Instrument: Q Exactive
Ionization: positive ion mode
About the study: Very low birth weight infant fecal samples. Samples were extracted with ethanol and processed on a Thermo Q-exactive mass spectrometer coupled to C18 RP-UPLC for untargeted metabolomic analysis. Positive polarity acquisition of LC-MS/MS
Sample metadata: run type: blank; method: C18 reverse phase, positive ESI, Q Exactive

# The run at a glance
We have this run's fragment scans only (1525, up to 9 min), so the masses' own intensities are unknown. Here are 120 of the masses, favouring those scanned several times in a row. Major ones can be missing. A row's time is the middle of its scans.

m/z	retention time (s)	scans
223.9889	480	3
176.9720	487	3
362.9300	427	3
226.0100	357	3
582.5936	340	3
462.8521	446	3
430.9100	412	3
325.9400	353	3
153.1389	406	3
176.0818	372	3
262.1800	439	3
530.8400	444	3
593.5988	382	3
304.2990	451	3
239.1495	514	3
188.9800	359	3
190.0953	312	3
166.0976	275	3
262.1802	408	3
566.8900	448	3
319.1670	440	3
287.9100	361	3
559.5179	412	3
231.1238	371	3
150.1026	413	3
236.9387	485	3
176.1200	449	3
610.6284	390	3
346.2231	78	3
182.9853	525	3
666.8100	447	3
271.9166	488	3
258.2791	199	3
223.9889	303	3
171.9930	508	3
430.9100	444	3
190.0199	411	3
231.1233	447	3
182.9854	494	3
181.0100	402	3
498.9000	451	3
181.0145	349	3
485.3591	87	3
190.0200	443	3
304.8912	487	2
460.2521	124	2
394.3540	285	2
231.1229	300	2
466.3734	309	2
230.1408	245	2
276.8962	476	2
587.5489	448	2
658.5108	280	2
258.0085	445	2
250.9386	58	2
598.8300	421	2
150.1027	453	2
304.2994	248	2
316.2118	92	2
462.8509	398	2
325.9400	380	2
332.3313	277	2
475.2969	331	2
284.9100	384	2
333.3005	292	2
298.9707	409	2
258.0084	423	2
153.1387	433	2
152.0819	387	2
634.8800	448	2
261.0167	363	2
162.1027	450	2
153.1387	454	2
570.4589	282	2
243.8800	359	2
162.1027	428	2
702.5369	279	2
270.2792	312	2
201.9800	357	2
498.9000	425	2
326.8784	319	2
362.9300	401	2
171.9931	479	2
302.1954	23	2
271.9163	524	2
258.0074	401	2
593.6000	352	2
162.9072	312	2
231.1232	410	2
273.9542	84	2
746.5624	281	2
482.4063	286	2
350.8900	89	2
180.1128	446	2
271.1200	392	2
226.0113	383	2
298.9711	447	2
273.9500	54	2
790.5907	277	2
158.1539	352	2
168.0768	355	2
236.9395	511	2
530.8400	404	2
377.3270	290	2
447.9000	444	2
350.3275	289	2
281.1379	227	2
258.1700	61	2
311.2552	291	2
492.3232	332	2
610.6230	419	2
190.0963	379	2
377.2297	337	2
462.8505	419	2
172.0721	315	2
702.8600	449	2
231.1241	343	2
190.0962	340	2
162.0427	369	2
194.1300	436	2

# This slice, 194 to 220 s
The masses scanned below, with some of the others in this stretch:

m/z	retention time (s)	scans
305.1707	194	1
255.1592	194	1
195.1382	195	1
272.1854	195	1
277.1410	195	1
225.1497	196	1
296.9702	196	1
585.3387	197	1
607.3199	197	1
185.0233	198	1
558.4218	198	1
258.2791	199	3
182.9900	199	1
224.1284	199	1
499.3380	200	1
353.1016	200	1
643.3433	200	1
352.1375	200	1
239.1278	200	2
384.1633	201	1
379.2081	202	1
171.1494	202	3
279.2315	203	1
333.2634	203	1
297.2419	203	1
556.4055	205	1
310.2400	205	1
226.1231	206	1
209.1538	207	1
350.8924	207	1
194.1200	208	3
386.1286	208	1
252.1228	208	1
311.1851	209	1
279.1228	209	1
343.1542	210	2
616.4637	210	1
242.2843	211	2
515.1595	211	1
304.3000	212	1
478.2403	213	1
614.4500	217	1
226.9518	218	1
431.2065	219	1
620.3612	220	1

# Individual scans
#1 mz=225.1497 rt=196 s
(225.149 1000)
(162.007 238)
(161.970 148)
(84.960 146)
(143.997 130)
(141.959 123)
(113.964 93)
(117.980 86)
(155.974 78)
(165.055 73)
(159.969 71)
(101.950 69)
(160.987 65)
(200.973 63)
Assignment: Composition C13H21O3+; not identified further. A better scan would help confirm this.

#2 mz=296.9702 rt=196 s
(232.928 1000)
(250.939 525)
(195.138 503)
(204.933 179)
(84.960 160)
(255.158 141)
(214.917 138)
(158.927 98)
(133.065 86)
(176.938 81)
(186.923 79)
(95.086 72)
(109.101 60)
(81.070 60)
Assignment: Reads as inorganic or metal-containing ion.

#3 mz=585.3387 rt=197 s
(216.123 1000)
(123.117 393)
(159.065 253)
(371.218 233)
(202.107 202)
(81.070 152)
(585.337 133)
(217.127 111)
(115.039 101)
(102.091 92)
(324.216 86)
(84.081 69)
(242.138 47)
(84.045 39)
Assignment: Ion formula probably C29H49N2O10+.
Annotated peaks: m/z 81.070 C6H9+ | m/z 84.081 C5H10N+ | m/z 102.091 C5H12NO+ | m/z 115.039 C5H7O3+ | m/z 123.117 C9H15+ | m/z 159.065 C7H11O4+ | m/z 202.107 C9H16NO4+ | m/z 216.123 C10H18NO4+ | m/z 242.138 C12H20NO4+ | m/z 324.216 C18H30NO4+ | m/z 371.218 C18H31N2O6+ | m/z 585.337 C29H49N2O10+ (precursor)

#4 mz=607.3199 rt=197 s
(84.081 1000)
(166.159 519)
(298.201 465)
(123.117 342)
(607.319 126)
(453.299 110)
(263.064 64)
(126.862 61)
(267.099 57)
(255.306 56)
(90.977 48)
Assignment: Small ions: 166.159 C11H20N+, 123.117 C9H15+, 84.081 C5H10N+. Often a marker: 84.081 (lysine or pipecolate immonium); isomers are possible.

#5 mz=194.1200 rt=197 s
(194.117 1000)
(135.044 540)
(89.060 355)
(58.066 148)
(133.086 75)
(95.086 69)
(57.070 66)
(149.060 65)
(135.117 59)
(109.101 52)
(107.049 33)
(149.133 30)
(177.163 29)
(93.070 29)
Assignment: C11H16NO2+; most likely C11H15NO2 as [M+H]+. No structure assigned.
Annotated peaks: m/z 57.070 C4H9+ | m/z 58.066 C3H8N+ | m/z 93.070 C7H9+ | m/z 95.086 C7H11+ (C4H5NO2 lost) | m/z 107.049 C7H7O+ (C4H9NO lost) | m/z 109.101 C8H13+ (C3H3NO2 lost) | m/z 135.044 C8H7O2+ (C3H9N lost) | m/z 135.117 C10H15+ (CHNO2 lost) | m/z 149.060 C9H9O2+ (C2H7N lost) | m/z 194.117 C11H16NO2+ (precursor)

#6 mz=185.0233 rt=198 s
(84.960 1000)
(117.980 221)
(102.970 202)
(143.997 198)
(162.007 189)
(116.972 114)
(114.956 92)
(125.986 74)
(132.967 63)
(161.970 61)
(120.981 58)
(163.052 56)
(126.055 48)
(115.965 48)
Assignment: Reads as inorganic or metal-containing ion.

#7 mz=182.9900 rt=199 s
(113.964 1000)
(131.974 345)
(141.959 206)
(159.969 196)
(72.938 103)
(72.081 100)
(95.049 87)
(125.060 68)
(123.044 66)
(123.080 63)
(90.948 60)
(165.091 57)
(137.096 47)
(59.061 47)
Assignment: Reads as inorganic or metal-containing ion. A better scan would help confirm this.

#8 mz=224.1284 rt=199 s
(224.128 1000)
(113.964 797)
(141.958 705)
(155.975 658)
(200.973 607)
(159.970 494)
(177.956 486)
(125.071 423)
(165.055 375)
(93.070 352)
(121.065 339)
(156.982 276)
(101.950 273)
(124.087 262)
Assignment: Composition C12H18NO3+; not identified further. A better scan would help confirm this. Much of the strong signal is not assigned to this ion.

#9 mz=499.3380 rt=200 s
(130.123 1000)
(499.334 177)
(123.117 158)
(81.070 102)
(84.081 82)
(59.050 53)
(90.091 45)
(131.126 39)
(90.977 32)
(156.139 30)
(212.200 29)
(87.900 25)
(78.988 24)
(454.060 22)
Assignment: Tentative formulas, best first: C26H47N2O7+ 0.24. Small ions: 123.117 C9H15+, 84.081 C5H10N+, 81.070 C6H9+, 59.050 C3H7O+.

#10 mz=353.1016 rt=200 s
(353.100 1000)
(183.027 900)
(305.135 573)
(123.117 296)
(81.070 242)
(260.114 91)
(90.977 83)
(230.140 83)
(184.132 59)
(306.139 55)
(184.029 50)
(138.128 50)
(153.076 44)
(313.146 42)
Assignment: C18H18NaO6+; most likely C18H18O6 as [M+Na]+. No structure assigned. A better scan would help confirm this.
Annotated peaks: m/z 81.070 C6H9+ | m/z 183.027 C6H8NaO5+ | m/z 353.100 C18H18NaO6+ (precursor)

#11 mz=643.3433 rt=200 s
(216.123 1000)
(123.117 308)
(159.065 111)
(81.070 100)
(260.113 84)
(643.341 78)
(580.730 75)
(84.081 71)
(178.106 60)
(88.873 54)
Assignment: Small ions: 123.117 C9H15+, 84.081 C5H10N+, 81.070 C6H9+.

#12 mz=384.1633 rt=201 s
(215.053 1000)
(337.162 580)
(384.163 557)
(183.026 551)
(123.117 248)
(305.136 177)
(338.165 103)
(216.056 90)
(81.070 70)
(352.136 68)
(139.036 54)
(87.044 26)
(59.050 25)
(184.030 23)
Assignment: C16H27NNaO8+; most likely C16H27NO8 as [M+Na]+. No structure assigned.
Annotated peaks: m/z 81.070 C6H9+ | m/z 123.117 C9H15+ | m/z 139.036 C5H8NaO3+ | m/z 183.026 C6H8NaO5+ | m/z 215.053 C7H12NaO6+ | m/z 305.136 C15H22NaO5+ (CH5NO3 lost) | m/z 352.136 C15H23NNaO7+ (CH4O lost) | m/z 384.163 C16H27NNaO8+ (precursor)

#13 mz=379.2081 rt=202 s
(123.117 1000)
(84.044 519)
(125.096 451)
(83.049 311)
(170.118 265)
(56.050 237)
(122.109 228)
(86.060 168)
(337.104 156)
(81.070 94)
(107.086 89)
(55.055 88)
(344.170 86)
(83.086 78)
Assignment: Comes out with scan 12, and the two masses fit one molecule, C16H27NO8, as [M+Na]+ there and [M+NH4]+ here. That would make the ion C16H31N2O8+.
Annotated peaks: m/z 55.055 C4H7+ | m/z 56.050 C3H6N+ | m/z 81.070 C6H9+ | m/z 83.049 C5H7O+ | m/z 83.086 C6H11+ | m/z 84.044 C4H6NO+ | m/z 86.060 C4H8NO+ | m/z 107.086 C8H11+ | m/z 123.117 C9H15+ | m/z 125.096 C8H13O+ | m/z 170.118 C9H16NO2+ | m/z 344.170 C16H26NO7+ (H2O + NH3 lost)

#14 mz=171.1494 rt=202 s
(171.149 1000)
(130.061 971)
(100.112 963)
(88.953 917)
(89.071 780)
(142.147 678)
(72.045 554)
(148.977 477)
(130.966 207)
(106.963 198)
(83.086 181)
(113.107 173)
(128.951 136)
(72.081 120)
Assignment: C9H19N2O+; most likely C9H18N2O as [M+H]+. No structure assigned.
Chance of each structure for C9H18N2O [M+H]+: 0.19 2-amino-N-cyclohexylpropanamide, CC(N)C(=O)NC1CCCCC1 | 0.08 1-Cyclohexyl-3-ethylurea, CCNC(=O)NC1CCCCC1 | 0.73 not listed
Annotated peaks: m/z 72.045 C3H6NO+ (C6H13N lost) | m/z 72.081 C4H10N+ (C5H9NO lost) | m/z 83.086 C6H11+ (C3H8N2O lost) | m/z 89.071 C3H9N2O+ (C6H10 lost) | m/z 100.112 C6H14N+ (C3H5NO lost) | m/z 113.107 C6H13N2+ (C3H6O lost) | m/z 171.149 C9H19N2O+ (precursor)

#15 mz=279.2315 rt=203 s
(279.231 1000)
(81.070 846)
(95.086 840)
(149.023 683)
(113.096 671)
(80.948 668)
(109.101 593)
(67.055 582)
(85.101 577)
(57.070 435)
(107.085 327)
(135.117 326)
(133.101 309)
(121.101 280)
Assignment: Tentatively the lipid FA 18:2;O (C18H32O3, [M+H-H2O]+).
Annotated peaks: m/z 57.070 C4H9+ | m/z 67.055 C5H7+ | m/z 81.070 C6H9+ | m/z 85.101 C6H13+ | m/z 95.086 C7H11+ | m/z 107.085 C8H11+ | m/z 109.101 C8H13+ | m/z 113.096 C7H13O+ | m/z 121.101 C9H13+ | m/z 133.101 C10H13+ | m/z 135.117 C10H15+ | m/z 279.231 C18H31O2+ (precursor)

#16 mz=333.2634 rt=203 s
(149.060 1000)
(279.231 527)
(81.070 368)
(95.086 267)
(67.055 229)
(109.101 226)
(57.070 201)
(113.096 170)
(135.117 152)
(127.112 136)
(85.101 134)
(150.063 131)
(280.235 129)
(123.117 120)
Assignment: Composition C18H37O5+; not identified further. Class: Fatty Acyls.
Annotated peaks: m/z 57.070 C4H9+ | m/z 67.055 C5H7+ | m/z 81.070 C6H9+ | m/z 85.101 C6H13+ | m/z 95.086 C7H11+ | m/z 109.101 C8H13+ | m/z 113.096 C7H13O+ | m/z 123.117 C9H15+ | m/z 127.112 C8H15O+ | m/z 135.117 C10H15+ | m/z 279.231 C18H31O2+ (3 H2O lost)

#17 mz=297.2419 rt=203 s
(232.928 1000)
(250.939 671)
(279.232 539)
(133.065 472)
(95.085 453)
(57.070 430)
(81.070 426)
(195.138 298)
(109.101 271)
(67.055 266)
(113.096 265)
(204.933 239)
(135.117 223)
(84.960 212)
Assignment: Appears at about the same time as scan 15, and together they fit one molecule, C18H32O3, as [M+H-H2O]+ there and [M+H]+ here. The ion is then C18H33O3+.
Annotated peaks: m/z 57.070 C4H9+ | m/z 67.055 C5H7+ | m/z 81.070 C6H9+ | m/z 95.085 C7H11+ | m/z 109.101 C8H13+ | m/z 113.096 C7H13O+ | m/z 133.065 C9H9O+ | m/z 135.117 C10H15+ | m/z 195.138 C12H19O2+ | m/z 279.232 C18H31O2+ (H2O lost)

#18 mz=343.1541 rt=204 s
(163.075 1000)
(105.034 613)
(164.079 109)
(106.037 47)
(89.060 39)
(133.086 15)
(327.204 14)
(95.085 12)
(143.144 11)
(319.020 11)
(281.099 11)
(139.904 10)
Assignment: Tentatively Di(propylene glycol) dibenzoate, CC(COCC(C)OC(=O)c1ccccc1)OC(=O)c1ccccc1 (C20H22O5, [M+H]+).
Chance of each structure for C20H22O5 [M+H]+: 0.61 Di(propylene glycol) dibenzoate, CC(COCC(C)OC(=O)c1ccccc1)OC(=O)c1ccccc1 | 0.11 2-(2-benzoyloxypropoxy)propyl benzoate, CC(COC(=O)c1ccccc1)OCC(C)OC(=O)c1ccccc1 | 0.10 3-(3-benzoyloxypropoxy)propyl benzoate, O=C(OCCCOCCCOC(=O)c1ccccc1)c1ccccc1 | 0.09 2-(1-benzoyloxypropan-2-yloxy)propyl benzoate, CC(COC(=O)c1ccccc1)OC(C)COC(=O)c1ccccc1 | 0.09 not listed
Annotated peaks: m/z 105.034 C7H5O+ | m/z 163.075 C10H11O2+

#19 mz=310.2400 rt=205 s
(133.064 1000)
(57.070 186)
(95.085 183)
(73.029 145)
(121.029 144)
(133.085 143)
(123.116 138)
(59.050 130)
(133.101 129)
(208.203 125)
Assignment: Tentative formulas, best first: C18H32NO3+ 0.50. Small ions: 95.085 C7H11+, 73.029 C3H5O2+, 59.050 C3H7O+, 57.070 C4H9+.

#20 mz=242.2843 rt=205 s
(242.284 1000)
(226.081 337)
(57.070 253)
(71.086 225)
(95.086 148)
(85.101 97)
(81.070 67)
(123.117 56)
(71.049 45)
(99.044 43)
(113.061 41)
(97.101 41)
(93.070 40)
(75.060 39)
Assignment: Composition C16H36N+; not identified further. A better scan would help confirm this.

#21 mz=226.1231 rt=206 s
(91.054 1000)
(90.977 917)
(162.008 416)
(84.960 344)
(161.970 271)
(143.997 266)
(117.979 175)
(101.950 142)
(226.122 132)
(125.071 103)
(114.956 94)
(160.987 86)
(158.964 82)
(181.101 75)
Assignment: Ion formula probably C15H16NO+. Much of the strong signal is not assigned to this ion.

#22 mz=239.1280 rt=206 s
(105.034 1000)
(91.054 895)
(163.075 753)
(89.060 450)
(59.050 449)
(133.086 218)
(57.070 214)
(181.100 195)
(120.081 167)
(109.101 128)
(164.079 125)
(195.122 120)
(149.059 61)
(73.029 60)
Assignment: Tentative formulas, best first: C13H19O4+ 0.53. Top candidate: [M+H]+ of C13H18O4. Assuming C13H19O4+: assigned ions: 163.075 C10H11O2+, 149.059 C9H9O2+, 133.086 C6H13O3+, 109.101 C8H13+, 105.034 C7H5O+, 91.054 C7H7+, 89.060 C4H9O2+, 73.029 C3H5O2+, 59.050 C3H7O+, 57.070 C4H9+.

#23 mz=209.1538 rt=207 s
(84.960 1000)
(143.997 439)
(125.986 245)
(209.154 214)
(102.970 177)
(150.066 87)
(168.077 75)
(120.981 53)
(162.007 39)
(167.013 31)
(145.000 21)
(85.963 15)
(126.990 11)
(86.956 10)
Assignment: Composition C13H21O2+; not identified further. A better scan would help confirm this. Much of the strong signal is not assigned to this ion.

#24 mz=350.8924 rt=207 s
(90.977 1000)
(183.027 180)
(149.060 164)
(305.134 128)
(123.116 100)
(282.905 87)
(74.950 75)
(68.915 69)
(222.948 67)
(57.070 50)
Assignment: Reads as inorganic or metal-containing ion. A better scan would help confirm this.

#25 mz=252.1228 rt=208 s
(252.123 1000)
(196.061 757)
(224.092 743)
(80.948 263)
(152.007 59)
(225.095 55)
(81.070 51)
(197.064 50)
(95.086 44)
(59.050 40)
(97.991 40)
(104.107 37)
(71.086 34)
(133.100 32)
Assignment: [M+H]+ of C13H17NO4, probably CCOC(=O)c1cc(C(=O)OCC)c(C)nc1C.
Chance of each structure for C13H17NO4 [M+H]+: 0.73 CCOC(=O)c1cc(C(=O)OCC)c(C)nc1C | 0.27 not listed
Annotated peaks: m/z 59.050 C3H7O+ | m/z 71.086 C5H11+ | m/z 81.070 C6H9+ | m/z 95.086 C7H11+ | m/z 104.107 C5H14NO+ | m/z 133.100 C10H13+ | m/z 196.061 C9H10NO4+ (C4H8 lost) | m/z 224.092 C11H14NO4+ (C2H4 lost) | m/z 252.123 C13H18NO4+ (precursor)

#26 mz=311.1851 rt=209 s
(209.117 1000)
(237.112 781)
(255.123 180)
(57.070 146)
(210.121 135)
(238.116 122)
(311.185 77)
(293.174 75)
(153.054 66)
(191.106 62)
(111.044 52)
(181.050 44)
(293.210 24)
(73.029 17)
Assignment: C17H27O5+; most likely C17H26O5 as [M+H]+. No structure assigned.
Annotated peaks: m/z 57.070 C4H9+ | m/z 111.044 C6H7O2+ | m/z 153.054 C8H9O3+ | m/z 181.050 C9H9O4+ | m/z 191.106 C12H15O2+ | m/z 209.117 C12H17O3+ | m/z 237.112 C13H17O4+ (C4H10O lost) | m/z 255.123 C13H19O5+ (C4H8 lost) | m/z 293.174 C17H25O4+ (H2O lost) | m/z 311.185 C17H27O5+ (precursor)

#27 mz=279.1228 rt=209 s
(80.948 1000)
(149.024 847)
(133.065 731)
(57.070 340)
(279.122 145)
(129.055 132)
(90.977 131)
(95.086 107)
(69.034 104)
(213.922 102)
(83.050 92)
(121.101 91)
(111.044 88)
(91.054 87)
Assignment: C15H19O5+; most likely C15H18O5 as [M+H]+. No structure assigned.
Annotated peaks: m/z 57.070 C4H9+ | m/z 69.034 C4H5O+ | m/z 83.050 C5H7O+ | m/z 91.054 C7H7+ | m/z 95.086 C7H11+ | m/z 111.044 C6H7O2+ | m/z 121.101 C9H13+ | m/z 129.055 C6H9O3+ | m/z 133.065 C9H9O+ | m/z 149.024 C8H5O3+ | m/z 279.122 C15H19O5+ (precursor)

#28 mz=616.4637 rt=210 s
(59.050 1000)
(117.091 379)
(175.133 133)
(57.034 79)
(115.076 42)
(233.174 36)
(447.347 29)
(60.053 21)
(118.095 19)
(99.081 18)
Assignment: [M+NH4]+ of C30H62O11, probably PPG (10), CC(O)COC(C)COC(C)COC(C)COC(C)COC(C)COC(C)COC(C)COC(C)COC(C)CO. Class: Organooxygen compounds.
Chance of each structure for C30H62O11 [M+NH4]+: 0.81 PPG (10), CC(O)COC(C)COC(C)COC(C)COC(C)COC(C)COC(C)COC(C)COC(C)COC(C)CO | 0.06 CC(O)COC(C)COC(C)COC(C)COC(C)COCC(C)OCC(C)OCC(C)OCC(C)OCC(C)O | 0.13 not listed
Annotated peaks: m/z 57.034 C3H5O+ | m/z 59.050 C3H7O+ | m/z 115.076 C6H11O2+ | m/z 117.091 C6H13O2+ | m/z 175.133 C9H19O3+

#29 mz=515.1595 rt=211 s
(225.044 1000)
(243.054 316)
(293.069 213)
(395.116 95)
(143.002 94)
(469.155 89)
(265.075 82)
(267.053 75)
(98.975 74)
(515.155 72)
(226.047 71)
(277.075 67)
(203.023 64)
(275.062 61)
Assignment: Reads as metal adduct ion.

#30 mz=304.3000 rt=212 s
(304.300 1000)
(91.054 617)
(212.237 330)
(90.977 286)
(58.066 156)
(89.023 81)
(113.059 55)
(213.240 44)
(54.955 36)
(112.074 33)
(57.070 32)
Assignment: [M]+ of C21H38N; a weak lead is Benzododecinium, CCCCCCCCCCCC[N+](C)(C)Cc1ccccc1 or something close to it.
Annotated peaks: m/z 57.070 C4H9+ | m/z 58.066 C3H8N+ | m/z 91.054 C7H7+ | m/z 212.237 C14H30N+ (C7H8 lost) | m/z 304.300 C21H38N+ (precursor)

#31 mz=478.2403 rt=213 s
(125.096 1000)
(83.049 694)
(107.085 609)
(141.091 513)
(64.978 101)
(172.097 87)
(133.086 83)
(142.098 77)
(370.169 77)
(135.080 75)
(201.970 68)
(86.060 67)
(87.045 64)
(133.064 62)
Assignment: Tentative formulas, best first: C20H36N3O10+ 0.16. Small ions: 107.085 C8H11+, 87.045 C4H7O2+, 86.060 C4H8NO+.

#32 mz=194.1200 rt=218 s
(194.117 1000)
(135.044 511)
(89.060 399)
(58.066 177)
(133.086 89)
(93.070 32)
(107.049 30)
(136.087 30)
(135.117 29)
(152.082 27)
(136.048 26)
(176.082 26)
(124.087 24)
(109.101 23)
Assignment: C11H16NO2+; most likely C11H15NO2 as [M+H]+. No structure assigned.
Chance of each structure for C11H15NO2 [M+H]+: 0.20 Butyl 4-aminobenzoate, CCCCOC(=O)c1ccc(N)cc1 | 0.04 pentyl pyridine-4-carboxylate, CCCCCOC(=O)c1ccncc1 | 0.76 not listed
Annotated peaks: m/z 58.066 C3H8N+ | m/z 93.070 C7H9+ | m/z 107.049 C7H7O+ (C4H9NO lost) | m/z 109.101 C8H13+ (C3H3NO2 lost) | m/z 135.044 C8H7O2+ (C3H9N lost) | m/z 135.117 C10H15+ (CHNO2 lost) | m/z 194.117 C11H16NO2+ (precursor)

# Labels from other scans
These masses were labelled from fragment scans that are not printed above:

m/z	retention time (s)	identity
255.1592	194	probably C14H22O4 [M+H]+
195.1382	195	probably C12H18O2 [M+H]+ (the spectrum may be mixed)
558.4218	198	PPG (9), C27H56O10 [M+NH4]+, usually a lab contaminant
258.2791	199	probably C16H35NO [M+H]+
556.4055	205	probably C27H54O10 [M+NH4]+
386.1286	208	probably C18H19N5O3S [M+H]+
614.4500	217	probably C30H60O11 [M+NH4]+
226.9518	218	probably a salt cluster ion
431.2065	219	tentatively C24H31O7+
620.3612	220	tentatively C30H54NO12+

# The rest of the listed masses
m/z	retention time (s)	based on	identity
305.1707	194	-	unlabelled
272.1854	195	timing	probably [M+NH4]+ of the molecule that gives 255.1592 (C14H22O4)
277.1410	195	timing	probably [M+Na]+ of the molecule that gives 255.1592 (C14H22O4)
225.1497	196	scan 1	probably C13H21O3+
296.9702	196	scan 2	probably an inorganic or metal-containing ion
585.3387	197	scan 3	tentatively C29H49N2O10+
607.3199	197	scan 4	unlabelled
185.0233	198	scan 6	probably an inorganic or metal-containing ion
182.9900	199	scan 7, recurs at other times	probably an inorganic or metal-containing ion (perhaps background, or a peak's tail)
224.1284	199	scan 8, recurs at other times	probably C12H18NO3+ (the spectrum may be mixed) (perhaps background, or a peak's tail)
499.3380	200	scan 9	unlabelled
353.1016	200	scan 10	probably C18H18O6 [M+Na]+
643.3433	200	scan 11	unlabelled
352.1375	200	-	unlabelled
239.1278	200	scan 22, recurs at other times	unlabelled (perhaps background, or a peak's tail)
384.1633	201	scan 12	probably C16H27NO8 [M+Na]+
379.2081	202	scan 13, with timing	probably [M+NH4]+ of the molecule that gives 384.1633 (C16H27NO8)
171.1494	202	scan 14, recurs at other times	probably C9H18N2O [M+H]+ (perhaps background, or a peak's tail)
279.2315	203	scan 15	tentatively FA 18:2;O, C18H32O3 [M+H-H2O]+
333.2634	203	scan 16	C18H37O5+
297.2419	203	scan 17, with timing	probably [M+H]+ of the molecule that gives 279.2315 (tentatively FA 18:2;O)
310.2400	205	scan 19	unlabelled
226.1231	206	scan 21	tentatively C15H16NO+ (the spectrum may be mixed)
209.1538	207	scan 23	probably C13H21O2+ (the spectrum may be mixed)
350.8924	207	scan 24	probably an inorganic or metal-containing ion
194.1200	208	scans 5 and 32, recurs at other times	probably C11H15NO2 [M+H]+ (perhaps background, or a peak's tail)
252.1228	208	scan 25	likely CCOC(=O)c1cc(C(=O)OCC)c(C)nc1C, C13H17NO4 [M+H]+
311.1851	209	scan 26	probably C17H26O5 [M+H]+
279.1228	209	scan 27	probably C15H18O5 [M+H]+
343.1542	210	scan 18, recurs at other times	tentatively Di(propylene glycol) dibenzoate, C20H22O5 [M+H]+, usually a lab contaminant (perhaps background, or a peak's tail)
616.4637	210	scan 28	likely PPG (10), C30H62O11 [M+NH4]+, usually a lab contaminant
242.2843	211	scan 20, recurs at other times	probably C16H36N+ (perhaps background, or a peak's tail)
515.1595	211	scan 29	probably a metal adduct ion
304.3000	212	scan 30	tentatively Benzododecinium or an isomer, C21H38N [M]+, usually a lab contaminant
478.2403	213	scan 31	unlabelled

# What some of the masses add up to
- At 194 s, 3 masses probably come from one molecule, C14H22O4: 255.1592 [M+H]+, 277.1410 [M+Na]+ and 272.1854 [M+NH4]+.
- At 201 s, 2 masses probably come from one molecule, C16H27NO8: 384.1633 [M+Na]+ and 379.2081 [M+NH4]+.
- At 203 s, 2 masses probably come from one molecule, tentatively FA 18:2;O (C18H32O3): 279.2315 [M+H-H2O]+ and 297.2419 [M+H]+.